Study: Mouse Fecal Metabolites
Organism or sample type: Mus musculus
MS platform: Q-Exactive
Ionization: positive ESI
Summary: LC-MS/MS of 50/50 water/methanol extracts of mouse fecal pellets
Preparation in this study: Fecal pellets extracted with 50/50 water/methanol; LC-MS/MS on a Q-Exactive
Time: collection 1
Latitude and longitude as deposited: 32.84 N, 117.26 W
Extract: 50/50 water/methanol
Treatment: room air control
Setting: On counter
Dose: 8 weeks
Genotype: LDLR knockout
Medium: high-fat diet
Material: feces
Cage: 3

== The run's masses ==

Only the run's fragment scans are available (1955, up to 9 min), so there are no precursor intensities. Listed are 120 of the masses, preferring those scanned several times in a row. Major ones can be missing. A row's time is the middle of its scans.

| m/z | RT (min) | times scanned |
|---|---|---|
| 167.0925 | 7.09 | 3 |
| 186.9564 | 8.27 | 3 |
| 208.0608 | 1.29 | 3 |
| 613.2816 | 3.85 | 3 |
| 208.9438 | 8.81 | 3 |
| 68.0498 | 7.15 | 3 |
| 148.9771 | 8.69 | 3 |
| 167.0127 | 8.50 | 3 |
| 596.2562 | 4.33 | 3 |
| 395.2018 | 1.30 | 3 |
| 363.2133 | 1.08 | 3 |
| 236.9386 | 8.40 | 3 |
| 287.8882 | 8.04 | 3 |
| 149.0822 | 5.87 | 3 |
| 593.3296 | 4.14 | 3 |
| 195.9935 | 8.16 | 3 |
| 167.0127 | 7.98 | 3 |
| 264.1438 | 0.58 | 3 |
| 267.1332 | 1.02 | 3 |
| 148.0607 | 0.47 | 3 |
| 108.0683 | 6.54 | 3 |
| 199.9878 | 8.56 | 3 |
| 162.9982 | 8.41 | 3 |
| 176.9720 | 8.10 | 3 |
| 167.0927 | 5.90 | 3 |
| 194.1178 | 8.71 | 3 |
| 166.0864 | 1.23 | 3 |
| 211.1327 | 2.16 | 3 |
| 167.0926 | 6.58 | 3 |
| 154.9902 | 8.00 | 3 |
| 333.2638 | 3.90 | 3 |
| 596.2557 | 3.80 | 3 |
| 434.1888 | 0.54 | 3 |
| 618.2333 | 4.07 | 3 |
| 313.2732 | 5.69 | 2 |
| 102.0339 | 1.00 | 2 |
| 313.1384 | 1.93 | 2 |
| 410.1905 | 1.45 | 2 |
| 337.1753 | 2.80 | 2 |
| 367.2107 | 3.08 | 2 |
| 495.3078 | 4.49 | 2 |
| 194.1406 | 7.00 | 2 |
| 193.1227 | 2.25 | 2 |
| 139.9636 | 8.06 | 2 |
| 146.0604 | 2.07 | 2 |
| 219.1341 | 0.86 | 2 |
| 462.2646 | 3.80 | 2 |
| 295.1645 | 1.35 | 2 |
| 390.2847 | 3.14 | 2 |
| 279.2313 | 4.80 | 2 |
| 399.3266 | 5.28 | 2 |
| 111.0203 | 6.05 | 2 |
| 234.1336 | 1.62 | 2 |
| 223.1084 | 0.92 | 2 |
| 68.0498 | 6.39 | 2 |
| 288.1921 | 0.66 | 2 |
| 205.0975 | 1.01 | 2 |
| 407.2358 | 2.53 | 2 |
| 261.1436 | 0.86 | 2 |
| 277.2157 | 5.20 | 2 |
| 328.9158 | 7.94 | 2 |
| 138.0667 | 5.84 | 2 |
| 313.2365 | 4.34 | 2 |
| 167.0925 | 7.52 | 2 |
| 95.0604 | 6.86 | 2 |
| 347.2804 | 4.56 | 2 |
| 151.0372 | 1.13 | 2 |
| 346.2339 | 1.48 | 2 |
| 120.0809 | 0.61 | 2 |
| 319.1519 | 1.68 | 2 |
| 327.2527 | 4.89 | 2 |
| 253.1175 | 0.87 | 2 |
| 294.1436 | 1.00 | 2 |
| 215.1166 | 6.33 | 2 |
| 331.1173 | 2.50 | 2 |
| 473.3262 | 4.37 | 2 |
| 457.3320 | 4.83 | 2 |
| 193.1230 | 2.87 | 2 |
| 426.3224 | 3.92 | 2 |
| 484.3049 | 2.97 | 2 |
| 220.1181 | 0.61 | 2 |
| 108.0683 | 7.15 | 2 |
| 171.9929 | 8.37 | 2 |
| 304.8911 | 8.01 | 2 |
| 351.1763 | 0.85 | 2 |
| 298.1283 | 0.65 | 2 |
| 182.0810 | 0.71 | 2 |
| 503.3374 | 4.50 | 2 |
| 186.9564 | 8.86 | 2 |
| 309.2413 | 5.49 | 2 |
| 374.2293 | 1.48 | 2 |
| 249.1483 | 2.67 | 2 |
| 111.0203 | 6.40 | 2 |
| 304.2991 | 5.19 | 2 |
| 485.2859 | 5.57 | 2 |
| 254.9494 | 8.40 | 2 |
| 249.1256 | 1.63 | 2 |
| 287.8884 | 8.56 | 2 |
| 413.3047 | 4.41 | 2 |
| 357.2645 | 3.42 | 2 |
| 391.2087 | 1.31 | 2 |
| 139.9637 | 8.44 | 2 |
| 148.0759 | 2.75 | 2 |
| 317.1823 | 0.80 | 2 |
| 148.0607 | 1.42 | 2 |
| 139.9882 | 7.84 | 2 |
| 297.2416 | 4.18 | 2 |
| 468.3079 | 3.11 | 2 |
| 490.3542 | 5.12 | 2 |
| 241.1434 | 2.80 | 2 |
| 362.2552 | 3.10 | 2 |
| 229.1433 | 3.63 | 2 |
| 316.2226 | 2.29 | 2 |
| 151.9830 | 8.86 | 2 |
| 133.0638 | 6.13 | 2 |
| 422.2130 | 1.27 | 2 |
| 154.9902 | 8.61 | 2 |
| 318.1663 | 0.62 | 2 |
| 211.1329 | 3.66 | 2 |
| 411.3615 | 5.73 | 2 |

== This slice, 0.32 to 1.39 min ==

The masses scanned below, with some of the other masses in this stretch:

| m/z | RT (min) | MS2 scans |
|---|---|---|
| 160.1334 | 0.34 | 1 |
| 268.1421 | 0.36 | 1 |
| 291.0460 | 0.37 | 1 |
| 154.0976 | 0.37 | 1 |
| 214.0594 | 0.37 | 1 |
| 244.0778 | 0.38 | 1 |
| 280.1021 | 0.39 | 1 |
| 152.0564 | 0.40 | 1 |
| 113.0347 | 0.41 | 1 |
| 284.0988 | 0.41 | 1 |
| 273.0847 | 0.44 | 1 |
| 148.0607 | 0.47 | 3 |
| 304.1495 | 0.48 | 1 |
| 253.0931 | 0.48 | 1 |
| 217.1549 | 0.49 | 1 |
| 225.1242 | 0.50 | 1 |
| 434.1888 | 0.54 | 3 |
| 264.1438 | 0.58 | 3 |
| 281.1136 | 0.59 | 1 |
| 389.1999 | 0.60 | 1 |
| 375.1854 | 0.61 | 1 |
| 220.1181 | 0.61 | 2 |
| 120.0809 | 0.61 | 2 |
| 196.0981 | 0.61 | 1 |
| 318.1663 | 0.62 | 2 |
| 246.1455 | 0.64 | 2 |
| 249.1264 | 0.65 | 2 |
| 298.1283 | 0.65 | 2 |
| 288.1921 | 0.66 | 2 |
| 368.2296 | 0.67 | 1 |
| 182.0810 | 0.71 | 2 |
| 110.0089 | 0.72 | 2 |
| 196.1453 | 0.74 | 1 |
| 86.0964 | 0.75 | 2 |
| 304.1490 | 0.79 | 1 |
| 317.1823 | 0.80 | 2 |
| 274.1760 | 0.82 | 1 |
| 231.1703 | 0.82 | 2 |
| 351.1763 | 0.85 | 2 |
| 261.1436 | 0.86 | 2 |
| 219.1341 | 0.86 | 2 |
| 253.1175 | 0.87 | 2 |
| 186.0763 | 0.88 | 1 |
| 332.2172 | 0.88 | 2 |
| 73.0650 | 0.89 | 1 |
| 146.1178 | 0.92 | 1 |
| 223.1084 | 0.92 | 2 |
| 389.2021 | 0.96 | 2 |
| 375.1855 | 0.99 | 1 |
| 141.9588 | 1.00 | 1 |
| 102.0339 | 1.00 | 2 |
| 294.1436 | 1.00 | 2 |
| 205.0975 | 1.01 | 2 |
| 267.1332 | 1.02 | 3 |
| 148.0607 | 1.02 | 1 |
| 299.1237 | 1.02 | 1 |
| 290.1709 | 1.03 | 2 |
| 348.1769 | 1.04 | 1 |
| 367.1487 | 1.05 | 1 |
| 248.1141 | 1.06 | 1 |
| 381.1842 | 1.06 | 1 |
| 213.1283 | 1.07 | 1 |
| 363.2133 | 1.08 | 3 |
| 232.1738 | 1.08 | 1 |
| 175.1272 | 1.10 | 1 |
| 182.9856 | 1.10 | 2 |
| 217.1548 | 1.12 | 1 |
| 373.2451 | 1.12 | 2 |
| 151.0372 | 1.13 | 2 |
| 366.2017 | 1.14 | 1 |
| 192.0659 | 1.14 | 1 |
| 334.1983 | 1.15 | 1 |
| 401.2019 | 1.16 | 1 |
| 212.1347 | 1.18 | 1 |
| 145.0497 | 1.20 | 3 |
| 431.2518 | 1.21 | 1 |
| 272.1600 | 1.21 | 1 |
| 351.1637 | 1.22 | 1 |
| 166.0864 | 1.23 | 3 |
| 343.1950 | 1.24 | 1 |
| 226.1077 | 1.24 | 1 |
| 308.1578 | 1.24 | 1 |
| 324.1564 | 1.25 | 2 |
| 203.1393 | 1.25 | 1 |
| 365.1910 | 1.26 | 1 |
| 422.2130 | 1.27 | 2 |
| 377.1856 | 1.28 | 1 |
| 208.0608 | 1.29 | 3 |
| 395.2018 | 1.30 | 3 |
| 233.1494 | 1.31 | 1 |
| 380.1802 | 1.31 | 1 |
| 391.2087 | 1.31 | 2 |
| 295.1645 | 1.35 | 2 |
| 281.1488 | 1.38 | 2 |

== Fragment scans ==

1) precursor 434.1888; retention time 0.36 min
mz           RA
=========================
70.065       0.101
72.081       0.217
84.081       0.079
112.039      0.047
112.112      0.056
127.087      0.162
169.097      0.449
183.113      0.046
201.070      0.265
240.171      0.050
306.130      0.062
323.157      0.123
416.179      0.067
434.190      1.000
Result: C17H32N5O4S2+; most likely C17H31N5O4S2 as [M+H]+. No structure assigned. Estimated probability 0.87. Likely class: Carboxylic acids and derivatives.
Fragment ions:
- 434.190: C17H32N5O4S2+ (precursor)
- 416.179: C17H30N5O3S2+ (loss of H2O)
- 240.171: C12H22N3O2+
- 183.113: C9H15N2O2+
- 169.097: C8H13N2O2+
- 127.087: C6H11N2O+
- 112.112: C7H14N+
- 112.039: C5H6NO2+
- 84.081: C5H10N+
- 72.081: C4H10N+
- 70.065: C4H8N+

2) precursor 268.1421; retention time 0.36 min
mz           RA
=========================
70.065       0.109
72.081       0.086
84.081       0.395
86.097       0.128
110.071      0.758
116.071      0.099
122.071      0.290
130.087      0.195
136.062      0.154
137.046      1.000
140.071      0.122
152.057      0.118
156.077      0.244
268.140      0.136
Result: C11H18N5O3+; most likely C11H17N5O3 as [M+H]+. No structure assigned. A better scan would help confirm this. Estimated probability 0.77.
Fragment ions:
- 268.140: C11H18N5O3+ (precursor)
- 156.077: C6H10N3O2+
- 152.057: C5H6N5O+
- 140.071: C7H10NO2+
- 137.046: C5H5N4O+
- 136.062: C5H6N5+
- 130.087: C6H12NO2+
- 122.071: C6H8N3+
- 116.071: C5H10NO2+
- 110.071: C5H8N3+
- 86.097: C5H12N+
- 84.081: C5H10N+
- 72.081: C4H10N+
- 70.065: C4H8N+

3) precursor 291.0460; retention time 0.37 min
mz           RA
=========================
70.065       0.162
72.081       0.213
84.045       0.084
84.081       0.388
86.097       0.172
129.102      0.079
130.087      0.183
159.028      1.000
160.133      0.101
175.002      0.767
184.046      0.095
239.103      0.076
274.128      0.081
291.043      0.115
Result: Fragments with one fitting formula: 86.097 C5H12N+, 84.081 C5H10N+, 84.045 C4H6NO+, 72.081 C4H10N+, 70.065 C4H8N+.

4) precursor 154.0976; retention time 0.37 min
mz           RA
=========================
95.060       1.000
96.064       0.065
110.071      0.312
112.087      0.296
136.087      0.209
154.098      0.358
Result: [M+H]+ of C7H11N3O, probably N-Acetylhistamine, CC(=O)NCCc1c[nH]cn1. Estimated probability 0.85.
Candidates for C7H11N3O [M+H]+, with the chance of each:
- N-Acetylhistamine, CC(=O)NCCc1c[nH]cn1: 0.85
- other: 0.15
Fragment ions:
- 154.098: C7H12N3O+ (precursor)
- 136.087: C7H10N3+ (loss of H2O)
- 112.087: C5H10N3+ (loss of C2H2O)
- 110.071: C5H8N3+ (loss of C2H4O)
- 95.060: C5H7N2+ (piece *CCc1c[nH]cn1)

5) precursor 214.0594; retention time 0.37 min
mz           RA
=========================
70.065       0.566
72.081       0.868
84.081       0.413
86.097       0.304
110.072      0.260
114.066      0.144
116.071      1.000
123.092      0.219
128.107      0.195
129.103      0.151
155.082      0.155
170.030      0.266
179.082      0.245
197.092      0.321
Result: [M+K]+ of C6H13N3O3, probably Citrulline, NC(=O)NCCCC(N)C(=O)O. Estimated probability 0.78. Likely class: Carboxylic acids and derivatives. A better scan would help confirm this.
Candidates for C6H13N3O3 [M+K]+, with the chance of each:
- Citrulline, NC(=O)NCCCC(N)C(=O)O: 0.78
- other: 0.22
Fragment ions:
- 129.103: C6H13N2O+ (loss of KNO2)
- 116.071: C5H10NO2+ (piece *CCCC(N)C(=O)O)
- 114.066: C4H8N3O+ (loss of C2H5KO2)
- 110.072: C5H8N3+
- 86.097: C5H12N+
- 84.081: C5H10N+
- 72.081: C4H10N+
- 70.065: C4H8N+

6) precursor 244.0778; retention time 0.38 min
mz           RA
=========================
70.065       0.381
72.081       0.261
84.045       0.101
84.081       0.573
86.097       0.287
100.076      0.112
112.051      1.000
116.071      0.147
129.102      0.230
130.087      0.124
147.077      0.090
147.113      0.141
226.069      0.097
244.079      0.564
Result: C8H15NNaO6+; most likely C8H15NO6 as [M+Na]+. No structure assigned. Estimated probability 0.85.
Candidates for C8H15NO6 [M+Na]+, with the chance of each:
- N-acetylglucosamine, CC(=O)NC1C(O)OC(CO)C(O)C1O: 0.25
- CN(C=O)C1C(O)OC(CO)C(O)C1O: 0.14
- N-Acetyl-D-Mannosamine, CC(=O)NC(C=O)C(O)C(O)C(O)CO: 0.09
- other: 0.52
Fragment ions:
- 244.079: C8H15NNaO6+ (precursor)
- 226.069: C8H13NNaO5+ (loss of H2O)
- 130.087: C6H12NO2+
- 116.071: C5H10NO2+
- 100.076: C5H10NO+
- 86.097: C5H12N+
- 84.081: C5H10N+
- 84.045: C4H6NO+
- 72.081: C4H10N+
- 70.065: C4H8N+

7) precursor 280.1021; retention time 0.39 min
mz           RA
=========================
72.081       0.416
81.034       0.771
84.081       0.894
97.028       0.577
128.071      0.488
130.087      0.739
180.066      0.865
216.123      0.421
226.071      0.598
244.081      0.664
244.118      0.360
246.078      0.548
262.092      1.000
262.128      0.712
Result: C10H18NO8+; most likely C10H17NO8 as [M+H]+. No structure assigned. A better scan would help confirm this. Estimated probability 0.91.
Candidates for C10H17NO8 [M+H]+, with the chance of each:
- O=C(O)CCC(NCC1(O)OCC(O)C1O)C(=O)O (in silico): 0.07
- O=C(O)CCC(NCC(=O)C(O)C(O)CO)C(=O)O (in silico): 0.04
- NC(CCC(=O)O)C(=O)OCC1OC(O)C(O)C1O: 0.03
- other: 0.86
Fragment ions:
- 262.092: C10H16NO7+ (loss of H2O)
- 244.081: C10H14NO6+ (loss of 2 H2O)
- 226.071: C10H12NO5+ (loss of 3 H2O)
- 180.066: C9H10NO3+
- 130.087: C6H12NO2+
- 128.071: C6H10NO2+
- 97.028: C5H5O2+
- 84.081: C5H10N+
- 81.034: C5H5O+
- 72.081: C4H10N+

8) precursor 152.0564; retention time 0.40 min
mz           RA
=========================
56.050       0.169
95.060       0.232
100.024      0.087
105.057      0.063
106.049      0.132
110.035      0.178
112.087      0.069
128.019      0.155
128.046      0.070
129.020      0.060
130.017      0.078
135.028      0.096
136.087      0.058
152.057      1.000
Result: Composition C5H6N5O+; not identified further.

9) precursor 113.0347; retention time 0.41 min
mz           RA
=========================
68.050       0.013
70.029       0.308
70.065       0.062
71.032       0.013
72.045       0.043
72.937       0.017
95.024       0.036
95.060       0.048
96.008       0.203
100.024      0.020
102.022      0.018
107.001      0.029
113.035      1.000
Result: C4H5N2O2+; most likely C4H4N2O2 as [M+H]+. No structure assigned. A better scan would help confirm this. Estimated probability 0.92.
Candidates for C4H4N2O2 [M+H]+, with the chance of each:
- Uracil, O=c1cc[nH]c(=O)[nH]1: 0.32
- 4-iminooxazin-3-one, N=c1cco[nH]c1=O: 0.05
- other: 0.63
Fragment ions:
- 113.035: C4H5N2O2+ (precursor)
- 96.008: C4H2NO2+ (loss of NH3)
- 95.024: C4H3N2O+ (loss of H2O)
- 70.029: C3H4NO+ (loss of HNCO)

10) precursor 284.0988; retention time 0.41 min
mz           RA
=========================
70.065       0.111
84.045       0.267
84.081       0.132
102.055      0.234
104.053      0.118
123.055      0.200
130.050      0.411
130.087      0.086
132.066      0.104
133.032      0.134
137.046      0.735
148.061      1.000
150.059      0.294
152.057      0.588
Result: Losses from the precursor: C5H8O4 to 152.057. Fragments with one fitting formula: 132.066 C5H10NO3+, 130.050 C5H8NO3+, 102.055 C4H8NO2+, 84.081 C5H10N+, 84.045 C4H6NO+, 70.065 C4H8N+.

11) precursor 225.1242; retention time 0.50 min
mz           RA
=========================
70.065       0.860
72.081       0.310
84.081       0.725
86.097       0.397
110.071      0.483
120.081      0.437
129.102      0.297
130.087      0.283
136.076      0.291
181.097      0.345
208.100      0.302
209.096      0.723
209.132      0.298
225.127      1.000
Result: Fragments with one fitting formula: 120.081 C8H10N+, 86.097 C5H12N+, 84.081 C5H10N+, 72.081 C4H10N+, 70.065 C4H8N+.

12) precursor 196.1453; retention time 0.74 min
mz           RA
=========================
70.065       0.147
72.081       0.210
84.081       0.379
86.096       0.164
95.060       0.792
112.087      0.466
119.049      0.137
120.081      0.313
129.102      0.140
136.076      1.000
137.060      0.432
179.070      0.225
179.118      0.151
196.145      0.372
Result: Tentative composition C10H18N3O+. May be an in-source fragment. Estimated probability 0.70.
Fragment ions:
- 196.145: C10H18N3O+ (precursor)
- 179.118: C10H15N2O+ (loss of NH3)
- 136.076: C8H10NO+ (loss of C2H8N2)
- 129.102: C6H13N2O+ (loss of C4H5N)
- 120.081: C8H10N+ (loss of C2H8N2O)
- 112.087: C5H10N3+ (loss of C5H8O)
- 95.060: C5H7N2+
- 86.096: C5H12N+
- 84.081: C5H10N+
- 72.081: C4H10N+
- 70.065: C4H8N+

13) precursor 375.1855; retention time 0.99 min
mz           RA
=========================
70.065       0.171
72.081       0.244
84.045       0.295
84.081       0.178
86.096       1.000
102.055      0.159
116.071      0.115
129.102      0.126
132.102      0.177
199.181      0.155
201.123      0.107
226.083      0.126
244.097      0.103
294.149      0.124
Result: Tentatively Glu-Asn-Ile, CCC(C)C(NC(=O)C(CC(N)=O)NC(=O)C(N)CCC(=O)O)C(=O)O or a related isomer (C15H26N4O7, [M+H]+). Estimated probability 0.50.
Fragment ions:
- 244.097: C14H14NO3+
- 226.083: C9H12N3O4+
- 201.123: C9H17N2O3+
- 199.181: C11H23N2O+
- 132.102: C6H14NO2+
- 129.102: C6H13N2O+
- 116.071: C5H10NO2+
- 102.055: C4H8NO2+
- 86.096: C5H12N+
- 84.081: C5H10N+
- 84.045: C4H6NO+
- 72.081: C4H10N+
- 70.065: C4H8N+

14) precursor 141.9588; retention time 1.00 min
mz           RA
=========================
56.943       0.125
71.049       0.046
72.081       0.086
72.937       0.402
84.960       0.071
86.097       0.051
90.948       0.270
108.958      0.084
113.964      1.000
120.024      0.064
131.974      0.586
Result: Reads as inorganic or metal-containing ion. Estimated probability 0.80.

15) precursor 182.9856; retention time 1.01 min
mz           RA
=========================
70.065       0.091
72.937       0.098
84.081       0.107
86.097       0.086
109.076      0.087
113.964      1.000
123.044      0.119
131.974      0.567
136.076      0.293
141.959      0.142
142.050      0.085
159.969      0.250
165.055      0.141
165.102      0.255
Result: Probably not a sample metabolite as such: iron adduct ion, FeC5H7N2O2+. Estimated probability 0.95.

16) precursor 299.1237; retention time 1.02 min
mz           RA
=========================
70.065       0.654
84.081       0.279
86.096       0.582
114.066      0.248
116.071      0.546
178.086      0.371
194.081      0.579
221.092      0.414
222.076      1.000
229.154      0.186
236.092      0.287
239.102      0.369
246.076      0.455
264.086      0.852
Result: Tentative composition C13H19N2O6+. Estimated probability 0.74.
Candidates for C13H15NO6 [M+NH4]+, with the chance of each:
- O=C(O)CCc1cc(O)c2n(c1=O)C(C(=O)O)CCC2: 0.16
- other: 0.84
Fragment ions:
- 264.086: C13H14NO5+ (loss of H2O + NH3)
- 246.076: C13H12NO4+ (loss of 2 H2O + NH3)
- 239.102: C11H15N2O4+ (loss of C2H4O2)
- 236.092: C12H14NO4+ (loss of CH5NO2)
- 222.076: C11H12NO4+ (loss of C2H7NO2)
- 221.092: C11H13N2O3+ (loss of C2H6O3)
- 194.081: C10H12NO3+
- 178.086: C10H12NO2+
- 116.071: C5H10NO2+
- 86.096: C5H12N+
- 84.081: C5H10N+
- 70.065: C4H8N+

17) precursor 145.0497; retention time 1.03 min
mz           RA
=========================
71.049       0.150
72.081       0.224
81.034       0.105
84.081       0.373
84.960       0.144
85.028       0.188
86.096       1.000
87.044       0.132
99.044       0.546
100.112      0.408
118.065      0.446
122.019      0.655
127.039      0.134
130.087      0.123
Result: Losses from the precursor: H2O to 127.039, CH2O2 to 99.044, C2H4O2 to 85.028, C2H2O3 to 71.049. Fragments with one fitting formula: 87.044 C4H7O2+, 85.028 C4H5O2+.

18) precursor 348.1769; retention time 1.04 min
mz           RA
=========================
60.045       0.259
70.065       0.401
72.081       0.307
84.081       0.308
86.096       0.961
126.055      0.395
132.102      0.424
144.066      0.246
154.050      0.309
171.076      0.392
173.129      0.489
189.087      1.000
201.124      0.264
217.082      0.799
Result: C14H26N3O7+; most likely C14H25N3O7 as [M+H]+. No structure assigned. A better scan would help confirm this. Estimated probability 0.85.
Fragment ions:
- 217.082: C8H13N2O5+
- 201.124: C9H17N2O3+
- 189.087: C7H13N2O4+
- 173.129: C8H17N2O2+
- 171.076: C7H11N2O3+
- 154.050: C7H8NO3+
- 144.066: C6H10NO3+
- 132.102: C6H14NO2+
- 126.055: C6H8NO2+
- 86.096: C5H12N+
- 84.081: C5H10N+
- 72.081: C4H10N+
- 70.065: C4H8N+
- 60.045: C2H6NO+

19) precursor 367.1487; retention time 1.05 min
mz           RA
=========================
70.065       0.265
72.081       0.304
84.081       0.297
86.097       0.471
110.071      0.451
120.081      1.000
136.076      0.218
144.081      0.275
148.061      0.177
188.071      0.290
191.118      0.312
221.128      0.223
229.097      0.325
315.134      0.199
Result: Tentative composition C17H23N2O7+. Estimated probability 0.54.
Fragment ions:
- 229.097: C13H13N2O2+
- 221.128: C12H17N2O2+
- 191.118: C11H15N2O+
- 188.071: C11H10NO2+
- 148.061: C5H10NO4+
- 144.081: C10H10N+
- 136.076: C8H10NO+
- 120.081: C8H10N+
- 86.097: C5H12N+
- 84.081: C5H10N+
- 72.081: C4H10N+
- 70.065: C4H8N+

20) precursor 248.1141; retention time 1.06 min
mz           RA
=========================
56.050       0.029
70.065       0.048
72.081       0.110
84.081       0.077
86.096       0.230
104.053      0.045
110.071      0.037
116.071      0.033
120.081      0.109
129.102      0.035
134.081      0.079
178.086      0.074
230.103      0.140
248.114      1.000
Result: C11H14N5O2+; most likely C11H13N5O2 as [M+H]+. No structure assigned. Estimated probability 0.73.
Fragment ions:
- 248.114: C11H14N5O2+ (precursor)
- 230.103: C11H12N5O+ (loss of H2O)
- 120.081: C8H10N+
- 116.071: C5H10NO2+
- 110.071: C5H8N3+
- 84.081: C5H10N+
- 72.081: C4H10N+
- 70.065: C4H8N+
- 56.050: C3H6N+

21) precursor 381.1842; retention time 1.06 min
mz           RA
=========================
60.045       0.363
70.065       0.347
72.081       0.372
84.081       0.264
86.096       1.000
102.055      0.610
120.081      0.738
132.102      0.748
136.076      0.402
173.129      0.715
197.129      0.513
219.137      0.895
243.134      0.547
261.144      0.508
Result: C15H29N2O9+; most likely C15H28N2O9 as [M+H]+. No structure assigned. A better scan would help confirm this. Estimated probability 0.91.
Fragment ions:
- 261.144: C11H21N2O5+
- 243.134: C11H19N2O4+
- 219.137: C14H19O2+
- 197.129: C10H17N2O2+
- 173.129: C8H17N2O2+
- 136.076: C8H10NO+
- 132.102: C6H14NO2+
- 120.081: C8H10N+
- 102.055: C4H8NO2+
- 86.096: C5H12N+
- 84.081: C5H10N+
- 72.081: C4H10N+
- 70.065: C4H8N+
- 60.045: C2H6NO+

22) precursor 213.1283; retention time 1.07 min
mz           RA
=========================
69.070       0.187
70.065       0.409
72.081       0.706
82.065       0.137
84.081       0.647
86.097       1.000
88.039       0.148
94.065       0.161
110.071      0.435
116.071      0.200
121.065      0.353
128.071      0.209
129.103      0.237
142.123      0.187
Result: Fragments with one fitting formula: 69.070 C5H9+.

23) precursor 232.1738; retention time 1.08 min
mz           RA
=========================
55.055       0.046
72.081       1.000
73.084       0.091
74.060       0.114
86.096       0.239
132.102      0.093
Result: Tentatively H-Ile-Val-OH, CCC(C)C(N)C(=O)NC(C(=O)O)C(C)C or a related isomer (C11H22N2O3, [M+H]+). What was isolated is the M+1 isotope of that ion. Estimated probability 0.65.

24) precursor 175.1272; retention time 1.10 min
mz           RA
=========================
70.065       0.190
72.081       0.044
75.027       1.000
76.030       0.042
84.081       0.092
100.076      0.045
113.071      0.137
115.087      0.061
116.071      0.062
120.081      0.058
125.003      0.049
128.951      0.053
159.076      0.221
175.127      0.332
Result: Tentative composition C8H19N2S+. Estimated probability 0.72.
Fragment ions:
- 175.127: C8H19N2S+ (precursor)
- 84.081: C5H10N+ (loss of C3H9NS)
- 75.027: C3H7S+
- 72.081: C4H10N+
- 70.065: C4H8N+

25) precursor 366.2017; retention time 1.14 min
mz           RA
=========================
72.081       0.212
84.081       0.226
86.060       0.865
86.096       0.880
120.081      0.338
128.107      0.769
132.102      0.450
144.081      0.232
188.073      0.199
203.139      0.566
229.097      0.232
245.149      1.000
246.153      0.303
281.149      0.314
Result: C18H28N3O5+; most likely C18H27N3O5 as [M+H]+. No structure assigned. A better scan would help confirm this. Estimated probability 0.80.
Fragment ions:
- 281.149: C14H21N2O4+ (loss of C4H7NO)
- 245.149: C11H21N2O4+
- 203.139: C9H19N2O3+
- 144.081: C10H10N+
- 132.102: C6H14NO2+
- 128.107: C7H14NO+
- 120.081: C8H10N+
- 86.096: C5H12N+
- 86.060: C4H8NO+
- 84.081: C5H10N+
- 72.081: C4H10N+

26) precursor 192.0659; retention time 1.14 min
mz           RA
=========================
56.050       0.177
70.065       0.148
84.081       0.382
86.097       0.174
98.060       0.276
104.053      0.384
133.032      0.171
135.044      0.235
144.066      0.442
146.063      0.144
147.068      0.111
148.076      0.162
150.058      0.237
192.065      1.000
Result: Tentative composition C10H10NO3+. A better scan would help confirm this.

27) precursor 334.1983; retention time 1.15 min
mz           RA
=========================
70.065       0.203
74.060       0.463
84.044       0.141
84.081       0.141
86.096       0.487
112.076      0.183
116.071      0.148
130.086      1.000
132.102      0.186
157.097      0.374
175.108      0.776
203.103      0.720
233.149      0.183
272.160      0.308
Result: Tentatively Thr-Thr-Leu, CC(C)CC(NC(=O)C(NC(=O)C(N)C(C)O)C(C)O)C(=O)O or a related isomer (C14H27N3O6, [M+H]+). Estimated probability 0.51.
Candidates for C14H27N3O6 [M+H]+, with the chance of each:
- Thr-Thr-Leu, CC(C)CC(NC(=O)C(NC(=O)C(N)C(C)O)C(C)O)C(=O)O: 0.18
- Thr-Thr-Ile, CCC(C)C(NC(=O)C(NC(=O)C(N)C(C)O)C(C)O)C(=O)O: 0.07
- other: 0.75
Fragment ions:
- 272.160: C12H22N3O4+ (loss of C2H6O2)
- 233.149: C10H21N2O4+
- 203.103: C8H15N2O4+
- 175.108: C7H15N2O3+
- 157.097: C7H13N2O2+
- 132.102: C6H14NO2+
- 130.086: C6H12NO2+
- 116.071: C5H10NO2+
- 112.076: C6H10NO+
- 86.096: C5H12N+
- 84.081: C5H10N+
- 84.044: C4H6NO+
- 74.060: C3H8NO+
- 70.065: C4H8N+

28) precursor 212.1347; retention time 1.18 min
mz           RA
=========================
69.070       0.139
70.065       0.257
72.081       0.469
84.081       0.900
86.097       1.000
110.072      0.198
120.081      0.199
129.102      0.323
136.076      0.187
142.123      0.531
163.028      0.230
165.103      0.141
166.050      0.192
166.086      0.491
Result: Unknown.

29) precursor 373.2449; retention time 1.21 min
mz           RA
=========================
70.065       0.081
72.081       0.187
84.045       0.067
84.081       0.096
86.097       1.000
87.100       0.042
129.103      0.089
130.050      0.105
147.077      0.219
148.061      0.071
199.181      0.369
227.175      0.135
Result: Tentatively Ile-Ile-Gln, CCC(C)C(N)C(=O)NC(C(=O)NC(CCC(N)=O)C(=O)O)C(C)CC or a related isomer (C17H32N4O5, [M+H]+). Estimated probability 0.52.
Candidates for C17H32N4O5 [M+H]+, with the chance of each:
- Ile-Ile-Gln, CCC(C)C(N)C(=O)NC(C(=O)NC(CCC(N)=O)C(=O)O)C(C)CC: 0.12
- Ile-Leu-Gln, CCC(C)C(N)C(=O)NC(CC(C)C)C(=O)NC(CCC(N)=O)C(=O)O: 0.04
- Leu-Leu-Gln, CC(C)CC(N)C(=O)NC(CC(C)C)C(=O)NC(CCC(N)=O)C(=O)O: 0.03
- other: 0.81
Fragment ions:
- 227.175: C12H23N2O2+
- 199.181: C11H23N2O+
- 148.061: C5H10NO4+
- 147.077: C5H11N2O3+
- 130.050: C5H8NO3+
- 129.103: C6H13N2O+
- 86.097: C5H12N+
- 84.081: C5H10N+
- 84.045: C4H6NO+
- 72.081: C4H10N+
- 70.065: C4H8N+

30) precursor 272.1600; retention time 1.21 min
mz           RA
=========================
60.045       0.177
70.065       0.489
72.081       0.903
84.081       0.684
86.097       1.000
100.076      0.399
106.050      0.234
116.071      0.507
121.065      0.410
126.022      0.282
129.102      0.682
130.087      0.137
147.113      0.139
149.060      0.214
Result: C12H22N3O4+; most likely C12H21N3O4 as [M+H]+. No structure assigned. Estimated probability 0.74.
Candidates for C12H21N3O4 [M+H]+, with the chance of each:
- Gly-Val-Pro, CC(C)C(NC(=O)CN)C(=O)N1CCCC1C(=O)O: 0.08
- CCC(C)C(NC(N)=O)C(=O)N1CCCC1C(=O)O (in silico): 0.03
- other: 0.89
Fragment ions:
- 149.060: C9H9O2+
- 147.113: C6H15N2O2+
- 130.087: C6H12NO2+
- 129.102: C6H13N2O+
- 121.065: C8H9O+
- 116.071: C5H10NO2+
- 106.050: C3H8NO3+
- 100.076: C5H10NO+
- 86.097: C5H12N+
- 84.081: C5H10N+
- 72.081: C4H10N+
- 70.065: C4H8N+
- 60.045: C2H6NO+

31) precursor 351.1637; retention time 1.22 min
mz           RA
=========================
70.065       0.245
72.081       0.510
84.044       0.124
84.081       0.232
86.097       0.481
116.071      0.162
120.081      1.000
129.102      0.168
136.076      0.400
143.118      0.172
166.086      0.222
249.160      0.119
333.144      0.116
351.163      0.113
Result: C16H23N4O5+; most likely C16H22N4O5 as [M+H]+. No structure assigned. A better scan would help confirm this. Estimated probability 0.79.
Candidates for C16H22N4O5 [M+H]+, with the chance of each:
- Gly-Gln-Phe, NCC(=O)NC(CCC(N)=O)C(=O)NC(Cc1ccccc1)C(=O)O: 0.30
- Gly-Phe-Gln, NCC(=O)NC(Cc1ccccc1)C(=O)NC(CCC(N)=O)C(=O)O: 0.03
- other: 0.67
Fragment ions:
- 351.163: C16H23N4O5+ (precursor)
- 249.160: C14H21N2O2+
- 166.086: C9H12NO2+
- 143.118: C7H15N2O+
- 136.076: C8H10NO+
- 129.102: C6H13N2O+
- 120.081: C8H10N+
- 116.071: C5H10NO2+
- 86.097: C5H12N+
- 84.081: C5H10N+
- 84.044: C4H6NO+
- 72.081: C4H10N+
- 70.065: C4H8N+

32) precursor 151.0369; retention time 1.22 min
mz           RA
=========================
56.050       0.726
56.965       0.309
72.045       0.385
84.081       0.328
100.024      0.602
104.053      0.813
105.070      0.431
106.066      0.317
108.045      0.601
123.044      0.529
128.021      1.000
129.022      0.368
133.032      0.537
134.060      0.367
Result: Fragments with one fitting formula: 72.045 C3H6NO+.

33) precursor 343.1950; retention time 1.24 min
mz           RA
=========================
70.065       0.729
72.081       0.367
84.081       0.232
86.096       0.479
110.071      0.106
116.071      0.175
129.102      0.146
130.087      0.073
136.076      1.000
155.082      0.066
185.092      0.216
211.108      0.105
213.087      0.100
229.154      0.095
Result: C15H27N4O5+; most likely C15H26N4O5 as [M+H]+. No structure assigned. Estimated probability 0.92. Likely class: Carboxylic acids and derivatives. A better scan would help confirm this.
Candidates for C15H26N4O5 [M+H]+, with the chance of each:
- Asn-Ile-Pro, CCC(C)C(NC(=O)C(N)CC(N)=O)C(=O)N1CCCC1C(=O)O: 0.11
- Asn-Leu-Pro, CC(C)CC(NC(=O)C(N)CC(N)=O)C(=O)N1CCCC1C(=O)O: 0.05
- other: 0.84
Fragment ions:
- 229.154: C11H21N2O3+
- 213.087: C9H13N2O4+
- 211.108: C10H15N2O3+
- 185.092: C8H13N2O3+
- 155.082: C7H11N2O2+
- 136.076: C8H10NO+
- 130.087: C6H12NO2+
- 129.102: C6H13N2O+
- 116.071: C5H10NO2+
- 110.071: C5H8N3+
- 86.096: C5H12N+
- 84.081: C5H10N+
- 72.081: C4H10N+
- 70.065: C4H8N+

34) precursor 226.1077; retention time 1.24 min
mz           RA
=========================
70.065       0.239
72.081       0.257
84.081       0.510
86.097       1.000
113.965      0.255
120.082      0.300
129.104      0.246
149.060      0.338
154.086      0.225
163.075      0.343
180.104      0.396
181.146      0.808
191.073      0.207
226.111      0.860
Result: Fragments with one fitting formula: 86.097 C5H12N+, 84.081 C5H10N+, 72.081 C4H10N+, 70.065 C4H8N+.

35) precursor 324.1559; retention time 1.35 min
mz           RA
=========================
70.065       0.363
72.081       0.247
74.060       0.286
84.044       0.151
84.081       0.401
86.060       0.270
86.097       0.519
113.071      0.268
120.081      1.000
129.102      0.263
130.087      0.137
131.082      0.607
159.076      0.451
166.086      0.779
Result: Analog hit: Glu-Val-Phe | CC(C)C(NC(=O)C(N)CCC(=O)O)C(=O)NC(Cc1ccccc1)C(=O)O | [M+H]+ | delta -70.0419 | -C4H6O. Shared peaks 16, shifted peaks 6. So [M+H]+ of C15H21N3O5. The link is tentative.
Fragment ions:
- 166.086: C9H12NO2+
- 159.076: C6H11N2O3+
- 131.082: C5H11N2O2+
- 129.102: C6H13N2O+
- 120.081: C8H10N+
- 113.071: C5H9N2O+
- 86.097: C5H12N+
- 86.060: C4H8NO+
- 84.081: C5H10N+
- 84.044: C4H6NO+
- 74.060: C3H8NO+
- 72.081: C4H10N+
- 70.065: C4H8N+

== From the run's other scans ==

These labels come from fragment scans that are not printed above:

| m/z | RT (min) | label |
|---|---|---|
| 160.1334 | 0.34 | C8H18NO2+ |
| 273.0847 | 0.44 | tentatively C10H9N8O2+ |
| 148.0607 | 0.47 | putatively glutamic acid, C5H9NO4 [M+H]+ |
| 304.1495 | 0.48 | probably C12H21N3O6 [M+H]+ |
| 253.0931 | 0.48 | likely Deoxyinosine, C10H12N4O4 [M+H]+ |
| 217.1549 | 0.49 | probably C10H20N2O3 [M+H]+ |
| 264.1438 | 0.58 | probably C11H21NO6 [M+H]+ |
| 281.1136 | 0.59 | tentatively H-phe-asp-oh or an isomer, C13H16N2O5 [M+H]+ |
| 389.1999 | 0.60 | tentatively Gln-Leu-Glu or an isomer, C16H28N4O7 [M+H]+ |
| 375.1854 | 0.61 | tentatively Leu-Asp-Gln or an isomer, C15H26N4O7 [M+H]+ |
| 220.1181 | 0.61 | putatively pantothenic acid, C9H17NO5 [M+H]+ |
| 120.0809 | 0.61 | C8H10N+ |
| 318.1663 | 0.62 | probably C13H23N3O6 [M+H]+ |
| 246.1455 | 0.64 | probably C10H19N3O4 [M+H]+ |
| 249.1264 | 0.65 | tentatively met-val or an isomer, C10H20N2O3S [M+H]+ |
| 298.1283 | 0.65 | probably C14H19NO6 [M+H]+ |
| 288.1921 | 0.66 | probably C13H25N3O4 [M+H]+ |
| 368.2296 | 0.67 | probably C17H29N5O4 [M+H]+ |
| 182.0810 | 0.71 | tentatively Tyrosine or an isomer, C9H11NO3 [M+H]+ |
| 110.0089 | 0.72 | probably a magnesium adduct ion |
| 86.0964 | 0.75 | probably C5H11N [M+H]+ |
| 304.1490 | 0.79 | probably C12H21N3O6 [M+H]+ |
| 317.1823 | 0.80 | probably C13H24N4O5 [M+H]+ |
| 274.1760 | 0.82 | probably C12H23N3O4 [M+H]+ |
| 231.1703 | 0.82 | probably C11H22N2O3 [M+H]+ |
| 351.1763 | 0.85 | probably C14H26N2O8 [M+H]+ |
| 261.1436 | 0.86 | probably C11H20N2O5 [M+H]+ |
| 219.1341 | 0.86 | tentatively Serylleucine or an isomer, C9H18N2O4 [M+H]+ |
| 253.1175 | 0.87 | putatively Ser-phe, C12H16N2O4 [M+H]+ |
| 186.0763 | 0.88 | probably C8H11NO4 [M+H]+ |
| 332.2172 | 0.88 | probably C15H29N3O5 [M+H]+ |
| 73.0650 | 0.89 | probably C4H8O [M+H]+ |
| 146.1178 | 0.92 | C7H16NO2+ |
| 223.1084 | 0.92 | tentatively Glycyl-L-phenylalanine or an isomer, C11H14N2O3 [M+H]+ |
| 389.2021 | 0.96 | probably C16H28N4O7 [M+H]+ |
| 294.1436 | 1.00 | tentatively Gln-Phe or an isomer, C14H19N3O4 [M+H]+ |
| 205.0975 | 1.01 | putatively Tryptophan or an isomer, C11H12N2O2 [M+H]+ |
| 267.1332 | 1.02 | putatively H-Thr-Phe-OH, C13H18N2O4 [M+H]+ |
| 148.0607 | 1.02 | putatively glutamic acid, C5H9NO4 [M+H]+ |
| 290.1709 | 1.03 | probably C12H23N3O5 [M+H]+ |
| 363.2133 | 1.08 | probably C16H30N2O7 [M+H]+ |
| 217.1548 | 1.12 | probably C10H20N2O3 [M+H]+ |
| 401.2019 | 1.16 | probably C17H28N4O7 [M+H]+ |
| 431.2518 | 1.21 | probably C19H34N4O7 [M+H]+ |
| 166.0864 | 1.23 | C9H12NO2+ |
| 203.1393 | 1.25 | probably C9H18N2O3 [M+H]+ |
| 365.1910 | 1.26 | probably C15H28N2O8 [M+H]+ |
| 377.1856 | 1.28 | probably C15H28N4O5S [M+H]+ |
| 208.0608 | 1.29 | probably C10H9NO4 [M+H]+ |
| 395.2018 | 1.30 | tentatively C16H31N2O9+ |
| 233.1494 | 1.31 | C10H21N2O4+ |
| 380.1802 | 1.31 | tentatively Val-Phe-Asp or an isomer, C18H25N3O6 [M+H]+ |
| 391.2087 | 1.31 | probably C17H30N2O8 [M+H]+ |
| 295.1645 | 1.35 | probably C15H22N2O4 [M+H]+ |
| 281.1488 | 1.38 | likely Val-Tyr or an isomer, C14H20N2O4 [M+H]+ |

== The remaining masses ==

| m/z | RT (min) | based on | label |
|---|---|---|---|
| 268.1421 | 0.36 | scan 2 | probably C11H17N5O3 [M+H]+ |
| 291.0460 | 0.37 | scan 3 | unlabelled |
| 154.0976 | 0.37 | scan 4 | likely N-Acetylhistamine, C7H11N3O [M+H]+ |
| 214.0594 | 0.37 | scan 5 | likely Citrulline, C6H13N3O3 [M+K]+ |
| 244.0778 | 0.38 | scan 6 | probably C8H15NO6 [M+Na]+ |
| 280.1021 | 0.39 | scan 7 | probably C10H17NO8 [M+H]+ |
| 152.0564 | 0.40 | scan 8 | probably C5H6N5O+ |
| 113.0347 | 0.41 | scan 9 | probably C4H4N2O2 [M+H]+ |
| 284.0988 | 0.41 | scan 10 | unlabelled |
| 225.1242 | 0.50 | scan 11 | unlabelled |
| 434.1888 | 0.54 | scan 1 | probably C17H31N5O4S2 [M+H]+ |
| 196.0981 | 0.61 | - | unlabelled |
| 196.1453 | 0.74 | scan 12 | tentatively C10H18N3O+ |
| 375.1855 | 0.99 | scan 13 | tentatively Glu-Asn-Ile or an isomer, C15H26N4O7 [M+H]+ |
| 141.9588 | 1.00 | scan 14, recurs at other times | probably an inorganic or metal-containing ion (perhaps background, or a peak's tail) |
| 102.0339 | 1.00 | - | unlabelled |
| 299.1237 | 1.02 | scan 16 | tentatively C13H19N2O6+ |
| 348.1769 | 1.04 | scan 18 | probably C14H25N3O7 [M+H]+ |
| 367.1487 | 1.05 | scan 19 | tentatively C17H23N2O7+ |
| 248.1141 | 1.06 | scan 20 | probably C11H13N5O2 [M+H]+ |
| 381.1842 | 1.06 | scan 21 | probably C15H28N2O9 [M+H]+ |
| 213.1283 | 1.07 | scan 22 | unlabelled |
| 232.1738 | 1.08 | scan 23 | perhaps an isotope peak of C11H23N2O3+ |
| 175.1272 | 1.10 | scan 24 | tentatively C8H19N2S+ |
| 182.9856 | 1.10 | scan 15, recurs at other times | probably an iron adduct ion (perhaps background, or a peak's tail) |
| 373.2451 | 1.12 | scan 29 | tentatively Ile-Ile-Gln or an isomer, C17H32N4O5 [M+H]+ |
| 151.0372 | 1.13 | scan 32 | unlabelled |
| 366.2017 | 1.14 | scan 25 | probably C18H27N3O5 [M+H]+ |
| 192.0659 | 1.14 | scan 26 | tentatively C10H10NO3+ |
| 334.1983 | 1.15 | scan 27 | tentatively Thr-Thr-Leu or an isomer, C14H27N3O6 [M+H]+ |
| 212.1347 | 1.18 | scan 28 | unlabelled |
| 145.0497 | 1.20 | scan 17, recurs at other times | unlabelled (perhaps background, or a peak's tail) |
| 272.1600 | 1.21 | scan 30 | probably C12H21N3O4 [M+H]+ |
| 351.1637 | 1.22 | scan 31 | probably C16H22N4O5 [M+H]+ |
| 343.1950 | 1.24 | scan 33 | probably C15H26N4O5 [M+H]+ |
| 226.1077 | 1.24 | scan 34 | unlabelled |
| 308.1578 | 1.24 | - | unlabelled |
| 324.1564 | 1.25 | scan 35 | probably C15H21N3O5 [M+H]+ |
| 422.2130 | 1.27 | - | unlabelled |